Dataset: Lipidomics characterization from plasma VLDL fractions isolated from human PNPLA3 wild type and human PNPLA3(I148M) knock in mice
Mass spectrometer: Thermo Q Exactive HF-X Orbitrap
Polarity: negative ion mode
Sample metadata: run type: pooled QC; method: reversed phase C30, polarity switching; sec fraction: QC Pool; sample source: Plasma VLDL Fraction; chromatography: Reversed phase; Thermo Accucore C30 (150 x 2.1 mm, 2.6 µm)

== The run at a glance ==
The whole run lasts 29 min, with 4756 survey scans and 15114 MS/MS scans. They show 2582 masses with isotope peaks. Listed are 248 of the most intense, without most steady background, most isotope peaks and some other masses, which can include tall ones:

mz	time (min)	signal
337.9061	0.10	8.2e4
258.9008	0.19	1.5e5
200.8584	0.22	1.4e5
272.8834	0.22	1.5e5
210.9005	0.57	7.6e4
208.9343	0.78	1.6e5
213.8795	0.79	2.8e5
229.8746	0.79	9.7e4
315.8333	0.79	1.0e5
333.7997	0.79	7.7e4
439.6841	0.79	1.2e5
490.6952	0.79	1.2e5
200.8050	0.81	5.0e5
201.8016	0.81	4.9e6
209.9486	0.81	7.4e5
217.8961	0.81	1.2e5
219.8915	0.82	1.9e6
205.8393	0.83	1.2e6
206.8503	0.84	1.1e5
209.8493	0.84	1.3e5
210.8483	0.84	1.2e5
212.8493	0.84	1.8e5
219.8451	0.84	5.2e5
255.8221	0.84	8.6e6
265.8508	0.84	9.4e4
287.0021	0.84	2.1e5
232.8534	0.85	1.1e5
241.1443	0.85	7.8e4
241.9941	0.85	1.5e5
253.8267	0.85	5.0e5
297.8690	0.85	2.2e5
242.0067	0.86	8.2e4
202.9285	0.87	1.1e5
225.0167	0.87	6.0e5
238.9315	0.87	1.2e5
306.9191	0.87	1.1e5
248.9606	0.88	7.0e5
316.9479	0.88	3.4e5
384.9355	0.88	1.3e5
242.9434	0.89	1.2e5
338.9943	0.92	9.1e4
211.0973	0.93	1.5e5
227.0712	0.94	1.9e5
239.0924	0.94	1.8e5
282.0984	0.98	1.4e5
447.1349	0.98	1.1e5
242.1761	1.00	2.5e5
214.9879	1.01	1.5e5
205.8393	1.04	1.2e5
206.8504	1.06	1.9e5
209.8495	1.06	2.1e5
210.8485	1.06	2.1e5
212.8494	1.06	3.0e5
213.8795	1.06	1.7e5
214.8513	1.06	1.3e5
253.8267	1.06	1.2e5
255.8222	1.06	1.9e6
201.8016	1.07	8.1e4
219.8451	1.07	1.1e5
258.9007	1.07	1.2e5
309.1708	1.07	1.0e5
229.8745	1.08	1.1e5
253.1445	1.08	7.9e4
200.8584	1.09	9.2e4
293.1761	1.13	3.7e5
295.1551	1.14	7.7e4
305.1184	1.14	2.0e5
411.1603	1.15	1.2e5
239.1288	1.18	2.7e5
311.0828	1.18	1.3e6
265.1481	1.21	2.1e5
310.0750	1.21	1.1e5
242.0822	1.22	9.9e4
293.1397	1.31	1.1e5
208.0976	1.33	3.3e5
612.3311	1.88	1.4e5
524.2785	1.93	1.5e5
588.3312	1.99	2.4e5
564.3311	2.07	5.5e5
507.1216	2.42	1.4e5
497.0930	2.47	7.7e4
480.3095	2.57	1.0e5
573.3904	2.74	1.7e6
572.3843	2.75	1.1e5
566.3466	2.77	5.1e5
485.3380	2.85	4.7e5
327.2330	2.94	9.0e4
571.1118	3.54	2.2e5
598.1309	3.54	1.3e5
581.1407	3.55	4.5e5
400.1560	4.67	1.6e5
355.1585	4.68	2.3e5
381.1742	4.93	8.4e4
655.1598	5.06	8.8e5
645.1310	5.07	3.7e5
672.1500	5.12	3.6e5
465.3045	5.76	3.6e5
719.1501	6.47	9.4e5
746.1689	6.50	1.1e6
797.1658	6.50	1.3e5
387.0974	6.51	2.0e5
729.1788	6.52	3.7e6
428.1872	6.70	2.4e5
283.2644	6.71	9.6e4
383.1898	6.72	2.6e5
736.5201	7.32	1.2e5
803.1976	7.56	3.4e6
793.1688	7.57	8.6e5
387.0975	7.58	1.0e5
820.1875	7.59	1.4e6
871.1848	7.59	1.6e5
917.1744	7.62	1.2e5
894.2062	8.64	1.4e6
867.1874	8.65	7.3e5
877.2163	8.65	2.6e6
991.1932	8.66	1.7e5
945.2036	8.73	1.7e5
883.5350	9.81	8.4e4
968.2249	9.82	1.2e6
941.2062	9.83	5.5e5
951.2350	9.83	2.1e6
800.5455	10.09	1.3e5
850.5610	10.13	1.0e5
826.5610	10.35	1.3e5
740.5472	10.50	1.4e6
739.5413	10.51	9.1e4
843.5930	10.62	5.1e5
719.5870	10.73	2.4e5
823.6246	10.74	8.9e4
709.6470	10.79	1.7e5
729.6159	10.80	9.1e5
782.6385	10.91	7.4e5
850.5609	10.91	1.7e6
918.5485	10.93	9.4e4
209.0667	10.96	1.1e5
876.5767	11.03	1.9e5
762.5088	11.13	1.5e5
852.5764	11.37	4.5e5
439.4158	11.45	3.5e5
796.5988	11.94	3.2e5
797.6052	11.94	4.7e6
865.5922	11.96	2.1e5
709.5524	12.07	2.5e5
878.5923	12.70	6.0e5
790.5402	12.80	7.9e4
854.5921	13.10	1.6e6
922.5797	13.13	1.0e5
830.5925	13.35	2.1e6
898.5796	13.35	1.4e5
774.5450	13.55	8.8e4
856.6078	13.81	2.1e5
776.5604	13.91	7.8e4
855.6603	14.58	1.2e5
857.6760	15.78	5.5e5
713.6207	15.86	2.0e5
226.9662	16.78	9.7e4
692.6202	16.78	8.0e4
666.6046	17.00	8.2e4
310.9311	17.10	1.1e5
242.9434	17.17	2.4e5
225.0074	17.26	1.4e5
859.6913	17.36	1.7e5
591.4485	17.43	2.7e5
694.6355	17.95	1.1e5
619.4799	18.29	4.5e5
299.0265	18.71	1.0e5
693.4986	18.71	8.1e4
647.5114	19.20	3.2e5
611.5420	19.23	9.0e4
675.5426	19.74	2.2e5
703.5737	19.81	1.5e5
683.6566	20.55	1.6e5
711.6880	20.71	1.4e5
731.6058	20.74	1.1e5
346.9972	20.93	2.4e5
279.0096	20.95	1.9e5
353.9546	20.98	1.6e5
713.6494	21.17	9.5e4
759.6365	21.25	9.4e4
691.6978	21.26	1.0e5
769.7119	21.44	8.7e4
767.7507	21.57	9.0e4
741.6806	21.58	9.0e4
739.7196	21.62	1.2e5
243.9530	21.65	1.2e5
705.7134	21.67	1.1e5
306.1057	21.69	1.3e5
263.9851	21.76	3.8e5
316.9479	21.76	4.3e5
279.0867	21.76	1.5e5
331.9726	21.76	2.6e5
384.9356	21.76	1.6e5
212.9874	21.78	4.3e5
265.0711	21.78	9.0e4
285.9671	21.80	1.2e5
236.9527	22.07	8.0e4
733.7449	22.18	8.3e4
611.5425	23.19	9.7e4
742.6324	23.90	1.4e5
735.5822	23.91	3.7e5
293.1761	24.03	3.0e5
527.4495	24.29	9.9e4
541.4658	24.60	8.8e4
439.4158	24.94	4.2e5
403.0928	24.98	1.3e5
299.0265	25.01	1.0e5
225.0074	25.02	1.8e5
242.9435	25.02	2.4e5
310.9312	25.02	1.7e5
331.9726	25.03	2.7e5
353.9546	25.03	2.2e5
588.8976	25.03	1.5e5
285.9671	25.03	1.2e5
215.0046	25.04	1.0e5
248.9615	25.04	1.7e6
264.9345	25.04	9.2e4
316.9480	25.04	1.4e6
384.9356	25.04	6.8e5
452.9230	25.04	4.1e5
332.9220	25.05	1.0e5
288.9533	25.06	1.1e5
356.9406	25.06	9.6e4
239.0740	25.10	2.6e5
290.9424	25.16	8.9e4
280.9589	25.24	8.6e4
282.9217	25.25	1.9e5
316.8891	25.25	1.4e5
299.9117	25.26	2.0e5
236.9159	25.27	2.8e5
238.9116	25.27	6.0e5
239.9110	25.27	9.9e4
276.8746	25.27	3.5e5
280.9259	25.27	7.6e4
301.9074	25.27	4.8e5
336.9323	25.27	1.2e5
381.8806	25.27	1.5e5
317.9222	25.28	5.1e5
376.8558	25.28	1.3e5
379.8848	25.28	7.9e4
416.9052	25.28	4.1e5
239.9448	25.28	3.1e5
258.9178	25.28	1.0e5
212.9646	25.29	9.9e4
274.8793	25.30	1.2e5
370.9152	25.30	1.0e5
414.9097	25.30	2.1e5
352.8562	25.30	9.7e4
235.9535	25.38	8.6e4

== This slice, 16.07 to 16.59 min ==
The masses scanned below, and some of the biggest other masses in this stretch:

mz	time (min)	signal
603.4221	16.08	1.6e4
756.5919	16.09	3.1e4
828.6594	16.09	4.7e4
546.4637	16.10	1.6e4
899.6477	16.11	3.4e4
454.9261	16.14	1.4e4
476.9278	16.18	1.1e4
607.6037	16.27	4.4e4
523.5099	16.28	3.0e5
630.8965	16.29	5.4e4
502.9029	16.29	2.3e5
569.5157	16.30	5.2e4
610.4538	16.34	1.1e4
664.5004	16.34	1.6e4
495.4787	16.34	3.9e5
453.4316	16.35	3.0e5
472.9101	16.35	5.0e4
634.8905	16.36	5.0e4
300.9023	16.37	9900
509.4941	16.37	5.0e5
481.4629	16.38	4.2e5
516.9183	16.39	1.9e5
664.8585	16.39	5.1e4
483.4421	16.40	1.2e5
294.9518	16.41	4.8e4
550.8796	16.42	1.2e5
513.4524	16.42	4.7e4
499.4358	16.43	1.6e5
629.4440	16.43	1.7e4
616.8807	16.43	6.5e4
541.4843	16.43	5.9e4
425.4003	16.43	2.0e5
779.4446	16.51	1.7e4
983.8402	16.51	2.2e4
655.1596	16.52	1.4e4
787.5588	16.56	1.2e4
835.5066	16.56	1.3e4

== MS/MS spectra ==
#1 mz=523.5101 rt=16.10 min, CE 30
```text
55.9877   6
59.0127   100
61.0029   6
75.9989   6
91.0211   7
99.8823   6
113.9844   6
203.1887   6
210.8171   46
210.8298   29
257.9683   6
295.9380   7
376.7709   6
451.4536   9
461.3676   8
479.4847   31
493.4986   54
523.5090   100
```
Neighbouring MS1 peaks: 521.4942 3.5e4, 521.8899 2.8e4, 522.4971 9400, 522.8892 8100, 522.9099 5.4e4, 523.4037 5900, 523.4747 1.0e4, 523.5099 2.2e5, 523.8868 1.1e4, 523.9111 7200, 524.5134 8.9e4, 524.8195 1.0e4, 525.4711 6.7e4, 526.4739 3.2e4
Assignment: Best ion formula, uncertain: C34H67O3-. This spectrum alone may not be enough to confirm it.

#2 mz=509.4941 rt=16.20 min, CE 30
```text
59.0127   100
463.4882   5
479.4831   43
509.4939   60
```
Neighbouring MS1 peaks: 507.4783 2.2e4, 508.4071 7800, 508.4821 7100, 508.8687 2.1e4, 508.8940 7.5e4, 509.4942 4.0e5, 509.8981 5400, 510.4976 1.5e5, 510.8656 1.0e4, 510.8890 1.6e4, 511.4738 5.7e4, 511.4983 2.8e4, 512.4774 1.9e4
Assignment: Best ion formula, uncertain: C33H65O3-.
Peaks: 59.0127: C2H3O2-; 463.4882: C32H63O- (loss of CH2O2); 479.4831: C32H63O2- (loss of CH2O); 509.4939: C33H65O3- precursor

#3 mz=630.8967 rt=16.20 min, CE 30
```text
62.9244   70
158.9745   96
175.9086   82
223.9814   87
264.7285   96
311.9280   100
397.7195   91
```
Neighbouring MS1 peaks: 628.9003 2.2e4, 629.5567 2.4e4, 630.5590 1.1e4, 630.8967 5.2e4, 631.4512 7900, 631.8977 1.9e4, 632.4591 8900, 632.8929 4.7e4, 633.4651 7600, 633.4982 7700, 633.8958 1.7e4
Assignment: Likely inorganic or metal-containing ion.

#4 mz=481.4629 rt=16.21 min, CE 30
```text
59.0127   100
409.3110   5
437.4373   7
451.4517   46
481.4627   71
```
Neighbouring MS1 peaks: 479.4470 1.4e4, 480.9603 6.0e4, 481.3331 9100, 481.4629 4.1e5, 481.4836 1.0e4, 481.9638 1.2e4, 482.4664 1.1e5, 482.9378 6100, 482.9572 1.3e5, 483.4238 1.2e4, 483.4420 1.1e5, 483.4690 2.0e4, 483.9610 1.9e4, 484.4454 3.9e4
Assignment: Composition C31H61O3-; not identified further.

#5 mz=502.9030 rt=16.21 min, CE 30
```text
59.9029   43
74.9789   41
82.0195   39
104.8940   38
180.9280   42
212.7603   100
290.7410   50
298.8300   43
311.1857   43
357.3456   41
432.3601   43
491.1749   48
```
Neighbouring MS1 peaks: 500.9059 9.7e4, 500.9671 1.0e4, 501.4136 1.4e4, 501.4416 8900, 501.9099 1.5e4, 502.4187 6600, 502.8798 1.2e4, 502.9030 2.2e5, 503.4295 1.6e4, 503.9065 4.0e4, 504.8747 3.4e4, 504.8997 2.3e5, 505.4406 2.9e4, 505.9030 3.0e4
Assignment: Likely inorganic or metal-containing ion.

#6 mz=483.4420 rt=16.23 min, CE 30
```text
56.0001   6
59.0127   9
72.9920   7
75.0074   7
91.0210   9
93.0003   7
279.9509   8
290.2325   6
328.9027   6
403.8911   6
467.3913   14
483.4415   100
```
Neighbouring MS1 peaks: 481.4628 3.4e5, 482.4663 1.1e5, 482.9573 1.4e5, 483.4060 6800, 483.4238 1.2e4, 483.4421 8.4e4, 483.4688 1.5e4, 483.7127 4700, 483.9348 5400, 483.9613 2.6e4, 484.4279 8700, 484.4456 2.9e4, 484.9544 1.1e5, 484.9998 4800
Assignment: Best ion formula, uncertain: C30H59O4-. The spectrum may be mixed.

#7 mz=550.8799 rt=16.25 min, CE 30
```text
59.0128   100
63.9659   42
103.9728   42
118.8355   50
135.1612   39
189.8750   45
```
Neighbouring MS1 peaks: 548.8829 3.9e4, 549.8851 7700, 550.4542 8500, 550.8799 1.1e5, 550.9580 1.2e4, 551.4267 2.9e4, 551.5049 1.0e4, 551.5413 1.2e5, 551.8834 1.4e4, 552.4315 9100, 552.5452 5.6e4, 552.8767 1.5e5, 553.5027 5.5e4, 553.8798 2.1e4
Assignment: Likely inorganic or metal-containing ion.

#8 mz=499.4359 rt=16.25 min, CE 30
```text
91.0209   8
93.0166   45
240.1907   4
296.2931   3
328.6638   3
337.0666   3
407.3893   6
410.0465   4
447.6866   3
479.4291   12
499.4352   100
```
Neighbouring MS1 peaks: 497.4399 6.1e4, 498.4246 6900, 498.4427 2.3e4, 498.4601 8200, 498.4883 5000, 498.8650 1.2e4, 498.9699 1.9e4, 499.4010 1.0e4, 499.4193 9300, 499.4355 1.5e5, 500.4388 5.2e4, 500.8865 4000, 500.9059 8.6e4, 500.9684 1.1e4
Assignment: Best ion formula, uncertain: C30H59O5-. This ion alone may not settle the call.

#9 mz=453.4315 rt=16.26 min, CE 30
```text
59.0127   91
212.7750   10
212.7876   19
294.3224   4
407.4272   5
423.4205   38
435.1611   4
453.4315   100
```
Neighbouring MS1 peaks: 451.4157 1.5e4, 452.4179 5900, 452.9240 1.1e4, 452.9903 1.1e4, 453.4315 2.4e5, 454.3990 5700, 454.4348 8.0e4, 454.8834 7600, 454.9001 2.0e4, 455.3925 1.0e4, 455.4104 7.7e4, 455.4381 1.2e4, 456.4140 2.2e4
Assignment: Composition C29H57O3-; not identified further.

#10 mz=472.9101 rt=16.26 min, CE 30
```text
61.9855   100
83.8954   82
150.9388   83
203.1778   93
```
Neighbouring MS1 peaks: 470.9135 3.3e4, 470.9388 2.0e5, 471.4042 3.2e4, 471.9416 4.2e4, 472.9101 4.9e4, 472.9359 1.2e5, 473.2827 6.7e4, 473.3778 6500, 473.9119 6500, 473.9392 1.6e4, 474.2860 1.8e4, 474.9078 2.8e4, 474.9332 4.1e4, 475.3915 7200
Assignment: Likely inorganic or metal-containing ion. The spectrum may be mixed.

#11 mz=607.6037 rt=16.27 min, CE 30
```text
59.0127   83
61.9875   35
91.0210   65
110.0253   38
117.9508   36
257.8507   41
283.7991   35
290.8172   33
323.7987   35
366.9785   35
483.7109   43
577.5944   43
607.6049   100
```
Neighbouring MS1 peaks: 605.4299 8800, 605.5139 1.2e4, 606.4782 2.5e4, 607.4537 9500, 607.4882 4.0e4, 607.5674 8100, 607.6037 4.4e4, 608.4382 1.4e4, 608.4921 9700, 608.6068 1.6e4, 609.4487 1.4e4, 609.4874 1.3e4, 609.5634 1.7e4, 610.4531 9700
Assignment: Likely inorganic or metal-containing ion. The spectrum may be mixed.

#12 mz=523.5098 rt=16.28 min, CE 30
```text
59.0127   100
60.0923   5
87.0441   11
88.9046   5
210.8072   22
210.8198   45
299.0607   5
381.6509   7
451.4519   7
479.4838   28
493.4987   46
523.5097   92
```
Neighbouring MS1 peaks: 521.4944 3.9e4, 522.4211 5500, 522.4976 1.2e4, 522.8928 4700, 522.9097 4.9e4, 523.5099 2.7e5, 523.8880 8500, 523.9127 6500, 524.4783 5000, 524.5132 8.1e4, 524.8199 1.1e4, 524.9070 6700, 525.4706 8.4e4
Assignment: Composition C34H67O3-; not identified further.

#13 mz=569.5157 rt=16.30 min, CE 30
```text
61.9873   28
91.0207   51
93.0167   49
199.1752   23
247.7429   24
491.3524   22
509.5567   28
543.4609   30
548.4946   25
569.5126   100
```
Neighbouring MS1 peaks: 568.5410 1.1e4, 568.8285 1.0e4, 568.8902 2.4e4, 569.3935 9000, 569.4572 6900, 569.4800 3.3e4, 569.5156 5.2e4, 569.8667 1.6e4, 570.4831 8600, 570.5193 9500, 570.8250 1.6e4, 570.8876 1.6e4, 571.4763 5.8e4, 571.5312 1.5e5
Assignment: Composition C35H69O5-; not identified further. This ion alone may not settle the call. Much of the strong signal is not assigned to this ion. The spectrum may be mixed.

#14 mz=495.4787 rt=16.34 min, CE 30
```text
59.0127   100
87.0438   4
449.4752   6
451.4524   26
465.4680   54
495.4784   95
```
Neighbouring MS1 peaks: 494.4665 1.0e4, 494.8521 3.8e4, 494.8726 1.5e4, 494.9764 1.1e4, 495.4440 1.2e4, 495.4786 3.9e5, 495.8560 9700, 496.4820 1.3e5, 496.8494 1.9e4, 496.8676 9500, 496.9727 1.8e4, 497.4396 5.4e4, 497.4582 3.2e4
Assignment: Composition C32H63O3-; not identified further.

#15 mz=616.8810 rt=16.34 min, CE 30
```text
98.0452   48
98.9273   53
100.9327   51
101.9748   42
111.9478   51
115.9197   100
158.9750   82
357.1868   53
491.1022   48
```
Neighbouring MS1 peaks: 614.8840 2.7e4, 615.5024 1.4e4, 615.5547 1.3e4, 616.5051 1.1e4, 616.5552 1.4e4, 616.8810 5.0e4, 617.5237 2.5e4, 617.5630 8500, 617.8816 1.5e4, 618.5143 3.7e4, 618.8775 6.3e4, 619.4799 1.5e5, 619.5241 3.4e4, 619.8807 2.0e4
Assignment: Likely inorganic or metal-containing ion.

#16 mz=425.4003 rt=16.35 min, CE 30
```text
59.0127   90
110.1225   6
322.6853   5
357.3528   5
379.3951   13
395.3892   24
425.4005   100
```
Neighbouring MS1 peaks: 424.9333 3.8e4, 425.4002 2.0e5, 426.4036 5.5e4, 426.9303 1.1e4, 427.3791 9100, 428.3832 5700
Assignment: Composition C27H53O3-; not identified further.

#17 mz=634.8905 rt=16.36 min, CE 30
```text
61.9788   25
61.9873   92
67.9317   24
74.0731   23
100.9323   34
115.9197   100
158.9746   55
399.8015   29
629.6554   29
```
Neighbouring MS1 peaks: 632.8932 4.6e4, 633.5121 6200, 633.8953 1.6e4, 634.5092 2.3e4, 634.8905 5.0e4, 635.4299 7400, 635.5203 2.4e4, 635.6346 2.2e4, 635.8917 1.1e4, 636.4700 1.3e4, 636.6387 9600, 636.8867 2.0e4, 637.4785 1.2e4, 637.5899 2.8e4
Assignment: Likely inorganic or metal-containing ion.

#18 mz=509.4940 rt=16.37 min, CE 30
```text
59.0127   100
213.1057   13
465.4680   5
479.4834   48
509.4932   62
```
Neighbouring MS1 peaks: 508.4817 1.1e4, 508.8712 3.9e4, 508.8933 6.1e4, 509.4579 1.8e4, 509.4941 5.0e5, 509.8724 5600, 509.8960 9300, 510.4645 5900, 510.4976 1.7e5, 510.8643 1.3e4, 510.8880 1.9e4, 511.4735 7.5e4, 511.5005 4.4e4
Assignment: Best ion formula, uncertain: C33H65O3-.

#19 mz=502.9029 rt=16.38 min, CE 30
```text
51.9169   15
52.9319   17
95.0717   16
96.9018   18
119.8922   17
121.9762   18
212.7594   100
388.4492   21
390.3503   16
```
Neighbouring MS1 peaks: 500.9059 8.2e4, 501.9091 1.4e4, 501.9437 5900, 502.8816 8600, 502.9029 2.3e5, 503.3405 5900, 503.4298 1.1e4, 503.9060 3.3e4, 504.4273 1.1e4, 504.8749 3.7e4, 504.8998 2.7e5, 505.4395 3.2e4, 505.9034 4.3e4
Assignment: Likely inorganic or metal-containing ion.

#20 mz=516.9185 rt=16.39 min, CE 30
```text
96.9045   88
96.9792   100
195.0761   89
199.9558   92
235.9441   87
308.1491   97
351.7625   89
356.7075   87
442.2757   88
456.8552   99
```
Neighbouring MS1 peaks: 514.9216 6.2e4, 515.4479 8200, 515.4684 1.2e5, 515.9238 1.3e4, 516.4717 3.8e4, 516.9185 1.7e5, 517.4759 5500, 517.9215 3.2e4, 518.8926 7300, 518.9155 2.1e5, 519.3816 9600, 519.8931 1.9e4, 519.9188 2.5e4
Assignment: Likely inorganic or metal-containing ion.

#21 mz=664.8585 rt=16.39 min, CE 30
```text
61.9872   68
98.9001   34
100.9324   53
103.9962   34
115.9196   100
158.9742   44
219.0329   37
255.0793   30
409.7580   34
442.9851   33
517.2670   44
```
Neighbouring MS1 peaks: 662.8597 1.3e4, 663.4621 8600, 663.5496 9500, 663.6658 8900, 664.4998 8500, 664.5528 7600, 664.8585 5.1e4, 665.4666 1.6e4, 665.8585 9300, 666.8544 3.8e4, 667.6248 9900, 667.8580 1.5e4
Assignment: Likely inorganic or metal-containing ion.

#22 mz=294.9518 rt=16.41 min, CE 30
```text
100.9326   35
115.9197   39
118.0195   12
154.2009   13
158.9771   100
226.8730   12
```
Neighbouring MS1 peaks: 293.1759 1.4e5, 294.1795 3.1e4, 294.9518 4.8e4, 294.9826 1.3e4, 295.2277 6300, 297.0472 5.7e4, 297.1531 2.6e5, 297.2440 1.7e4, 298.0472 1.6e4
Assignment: Likely inorganic or metal-containing ion. A better scan would help confirm this.

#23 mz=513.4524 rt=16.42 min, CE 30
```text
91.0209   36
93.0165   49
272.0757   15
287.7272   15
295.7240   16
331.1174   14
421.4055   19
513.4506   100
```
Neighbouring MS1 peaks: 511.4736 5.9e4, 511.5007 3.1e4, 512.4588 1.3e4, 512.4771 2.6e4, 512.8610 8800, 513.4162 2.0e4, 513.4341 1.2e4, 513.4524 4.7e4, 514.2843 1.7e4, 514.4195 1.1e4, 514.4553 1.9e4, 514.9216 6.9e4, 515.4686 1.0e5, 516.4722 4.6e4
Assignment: Best ion formula, uncertain: C31H61O5-. This ion alone may not settle the call. Much of the strong signal is not assigned to this ion.

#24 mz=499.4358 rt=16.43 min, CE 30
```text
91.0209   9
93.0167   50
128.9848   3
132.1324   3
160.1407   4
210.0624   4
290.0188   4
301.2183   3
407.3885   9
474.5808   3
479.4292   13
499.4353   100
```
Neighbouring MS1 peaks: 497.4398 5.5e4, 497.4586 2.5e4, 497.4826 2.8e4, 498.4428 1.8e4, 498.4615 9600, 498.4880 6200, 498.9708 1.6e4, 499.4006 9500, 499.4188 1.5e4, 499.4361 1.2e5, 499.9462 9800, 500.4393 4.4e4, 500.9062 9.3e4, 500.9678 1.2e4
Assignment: Best ion formula, uncertain: C30H59O5-. This ion alone may not settle the call.

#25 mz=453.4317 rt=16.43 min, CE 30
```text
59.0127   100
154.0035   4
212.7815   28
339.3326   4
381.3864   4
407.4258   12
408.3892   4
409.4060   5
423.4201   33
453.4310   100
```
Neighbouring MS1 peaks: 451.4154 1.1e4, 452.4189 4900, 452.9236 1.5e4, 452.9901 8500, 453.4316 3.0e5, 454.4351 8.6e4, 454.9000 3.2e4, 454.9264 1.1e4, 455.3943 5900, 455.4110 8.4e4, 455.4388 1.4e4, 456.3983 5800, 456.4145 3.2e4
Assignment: Composition C29H57O3-; not identified further.
Peaks: 59.0127: C2H3O2-; 407.4258: C28H55O- (loss of CH2O2); 423.4201: C28H55O2- (loss of CH2O); 453.4310: C29H57O3- precursor

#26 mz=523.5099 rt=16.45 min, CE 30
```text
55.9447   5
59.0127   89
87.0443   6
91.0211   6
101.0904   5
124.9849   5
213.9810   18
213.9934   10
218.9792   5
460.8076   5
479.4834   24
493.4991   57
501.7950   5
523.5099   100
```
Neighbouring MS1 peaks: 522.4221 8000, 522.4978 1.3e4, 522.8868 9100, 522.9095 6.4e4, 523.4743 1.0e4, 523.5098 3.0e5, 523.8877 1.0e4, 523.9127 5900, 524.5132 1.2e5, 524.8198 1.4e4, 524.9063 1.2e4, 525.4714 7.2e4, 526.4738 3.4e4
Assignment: Composition C34H67O3-; not identified further.

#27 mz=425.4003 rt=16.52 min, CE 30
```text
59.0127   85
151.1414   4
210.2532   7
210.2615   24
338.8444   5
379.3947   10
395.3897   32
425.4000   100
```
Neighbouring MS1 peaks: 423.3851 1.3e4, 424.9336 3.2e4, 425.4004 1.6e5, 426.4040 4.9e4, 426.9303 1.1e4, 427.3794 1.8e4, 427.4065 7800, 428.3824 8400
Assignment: Composition C27H53O3-; not identified further.

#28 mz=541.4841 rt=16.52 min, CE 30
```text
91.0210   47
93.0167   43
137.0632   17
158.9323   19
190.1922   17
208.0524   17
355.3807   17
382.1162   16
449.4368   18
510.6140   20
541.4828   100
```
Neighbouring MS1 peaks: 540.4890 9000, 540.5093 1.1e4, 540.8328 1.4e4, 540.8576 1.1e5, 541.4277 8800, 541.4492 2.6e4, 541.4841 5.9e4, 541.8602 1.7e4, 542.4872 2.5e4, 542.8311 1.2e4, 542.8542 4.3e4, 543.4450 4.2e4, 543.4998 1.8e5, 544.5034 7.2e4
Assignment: Composition C33H65O5-; not identified further. This ion alone may not settle the call. Much of the strong signal is not assigned to this ion.

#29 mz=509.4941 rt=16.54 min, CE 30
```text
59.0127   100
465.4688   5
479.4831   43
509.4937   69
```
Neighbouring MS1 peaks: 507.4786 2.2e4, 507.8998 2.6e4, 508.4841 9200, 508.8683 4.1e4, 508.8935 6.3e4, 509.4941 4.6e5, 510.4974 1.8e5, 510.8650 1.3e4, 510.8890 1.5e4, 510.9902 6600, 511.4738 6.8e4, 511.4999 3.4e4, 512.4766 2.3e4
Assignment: Best ion formula, uncertain: C33H65O3-.

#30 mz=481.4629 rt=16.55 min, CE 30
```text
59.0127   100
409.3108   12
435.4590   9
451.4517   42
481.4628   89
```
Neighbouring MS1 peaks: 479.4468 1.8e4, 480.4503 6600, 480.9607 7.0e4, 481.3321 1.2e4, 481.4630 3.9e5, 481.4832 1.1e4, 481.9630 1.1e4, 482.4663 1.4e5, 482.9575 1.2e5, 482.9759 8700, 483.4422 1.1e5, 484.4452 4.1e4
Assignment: Composition C31H61O3-; not identified further.

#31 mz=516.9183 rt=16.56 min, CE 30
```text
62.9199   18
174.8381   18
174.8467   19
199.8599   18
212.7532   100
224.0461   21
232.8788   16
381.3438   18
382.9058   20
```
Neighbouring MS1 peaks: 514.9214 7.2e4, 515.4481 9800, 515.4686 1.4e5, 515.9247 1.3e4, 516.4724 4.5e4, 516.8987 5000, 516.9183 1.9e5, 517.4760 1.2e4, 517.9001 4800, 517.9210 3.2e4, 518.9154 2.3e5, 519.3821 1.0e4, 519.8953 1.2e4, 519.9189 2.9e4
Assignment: Likely inorganic or metal-containing ion.

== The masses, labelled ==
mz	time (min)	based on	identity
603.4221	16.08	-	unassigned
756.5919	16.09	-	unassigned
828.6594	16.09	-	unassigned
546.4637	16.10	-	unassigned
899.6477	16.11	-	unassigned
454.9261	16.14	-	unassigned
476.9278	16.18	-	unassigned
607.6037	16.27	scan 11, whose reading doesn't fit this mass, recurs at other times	unassigned (perhaps background, or a peak's tail)
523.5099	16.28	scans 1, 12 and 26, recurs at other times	tentatively C34H67O3- (perhaps background, or a peak's tail)
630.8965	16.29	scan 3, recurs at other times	probably an inorganic or metal-containing ion (perhaps background, or a peak's tail)
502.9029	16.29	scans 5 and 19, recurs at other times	probably an inorganic or metal-containing ion (perhaps background, or a peak's tail)
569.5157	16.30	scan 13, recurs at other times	probably C35H69O5- (the spectrum may be mixed) (perhaps background, or a peak's tail)
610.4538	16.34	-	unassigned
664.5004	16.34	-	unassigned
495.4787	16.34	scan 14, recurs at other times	probably C32H63O3- (perhaps background, or a peak's tail)
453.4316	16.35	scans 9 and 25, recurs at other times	probably C29H57O3- (perhaps background, or a peak's tail)
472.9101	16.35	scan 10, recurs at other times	probably an inorganic or metal-containing ion (perhaps background, or a peak's tail)
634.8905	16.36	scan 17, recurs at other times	probably an inorganic or metal-containing ion (perhaps background, or a peak's tail)
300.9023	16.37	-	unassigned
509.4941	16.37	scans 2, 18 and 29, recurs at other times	tentatively C33H65O3- (perhaps background, or a peak's tail)
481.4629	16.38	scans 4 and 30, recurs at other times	probably C31H61O3- (perhaps background, or a peak's tail)
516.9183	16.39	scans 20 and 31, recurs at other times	probably an inorganic or metal-containing ion (perhaps background, or a peak's tail)
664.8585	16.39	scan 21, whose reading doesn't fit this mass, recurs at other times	unassigned (perhaps background, or a peak's tail)
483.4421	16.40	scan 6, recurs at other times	tentatively C30H59O4- (the spectrum may be mixed) (perhaps background, or a peak's tail)
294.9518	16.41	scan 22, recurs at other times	probably an inorganic or metal-containing ion (perhaps background, or a peak's tail)
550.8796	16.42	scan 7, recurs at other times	probably an inorganic or metal-containing ion (perhaps background, or a peak's tail)
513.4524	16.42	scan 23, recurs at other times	tentatively C31H61O5- (the spectrum may be mixed) (perhaps background, or a peak's tail)
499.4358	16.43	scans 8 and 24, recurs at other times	tentatively C30H59O5- (perhaps background, or a peak's tail)
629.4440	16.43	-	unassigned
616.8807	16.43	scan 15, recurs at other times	probably an inorganic or metal-containing ion (perhaps background, or a peak's tail)
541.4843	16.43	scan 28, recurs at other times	probably C33H65O5- (the spectrum may be mixed) (perhaps background, or a peak's tail)
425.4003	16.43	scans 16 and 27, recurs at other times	probably C27H53O3- (perhaps background, or a peak's tail)
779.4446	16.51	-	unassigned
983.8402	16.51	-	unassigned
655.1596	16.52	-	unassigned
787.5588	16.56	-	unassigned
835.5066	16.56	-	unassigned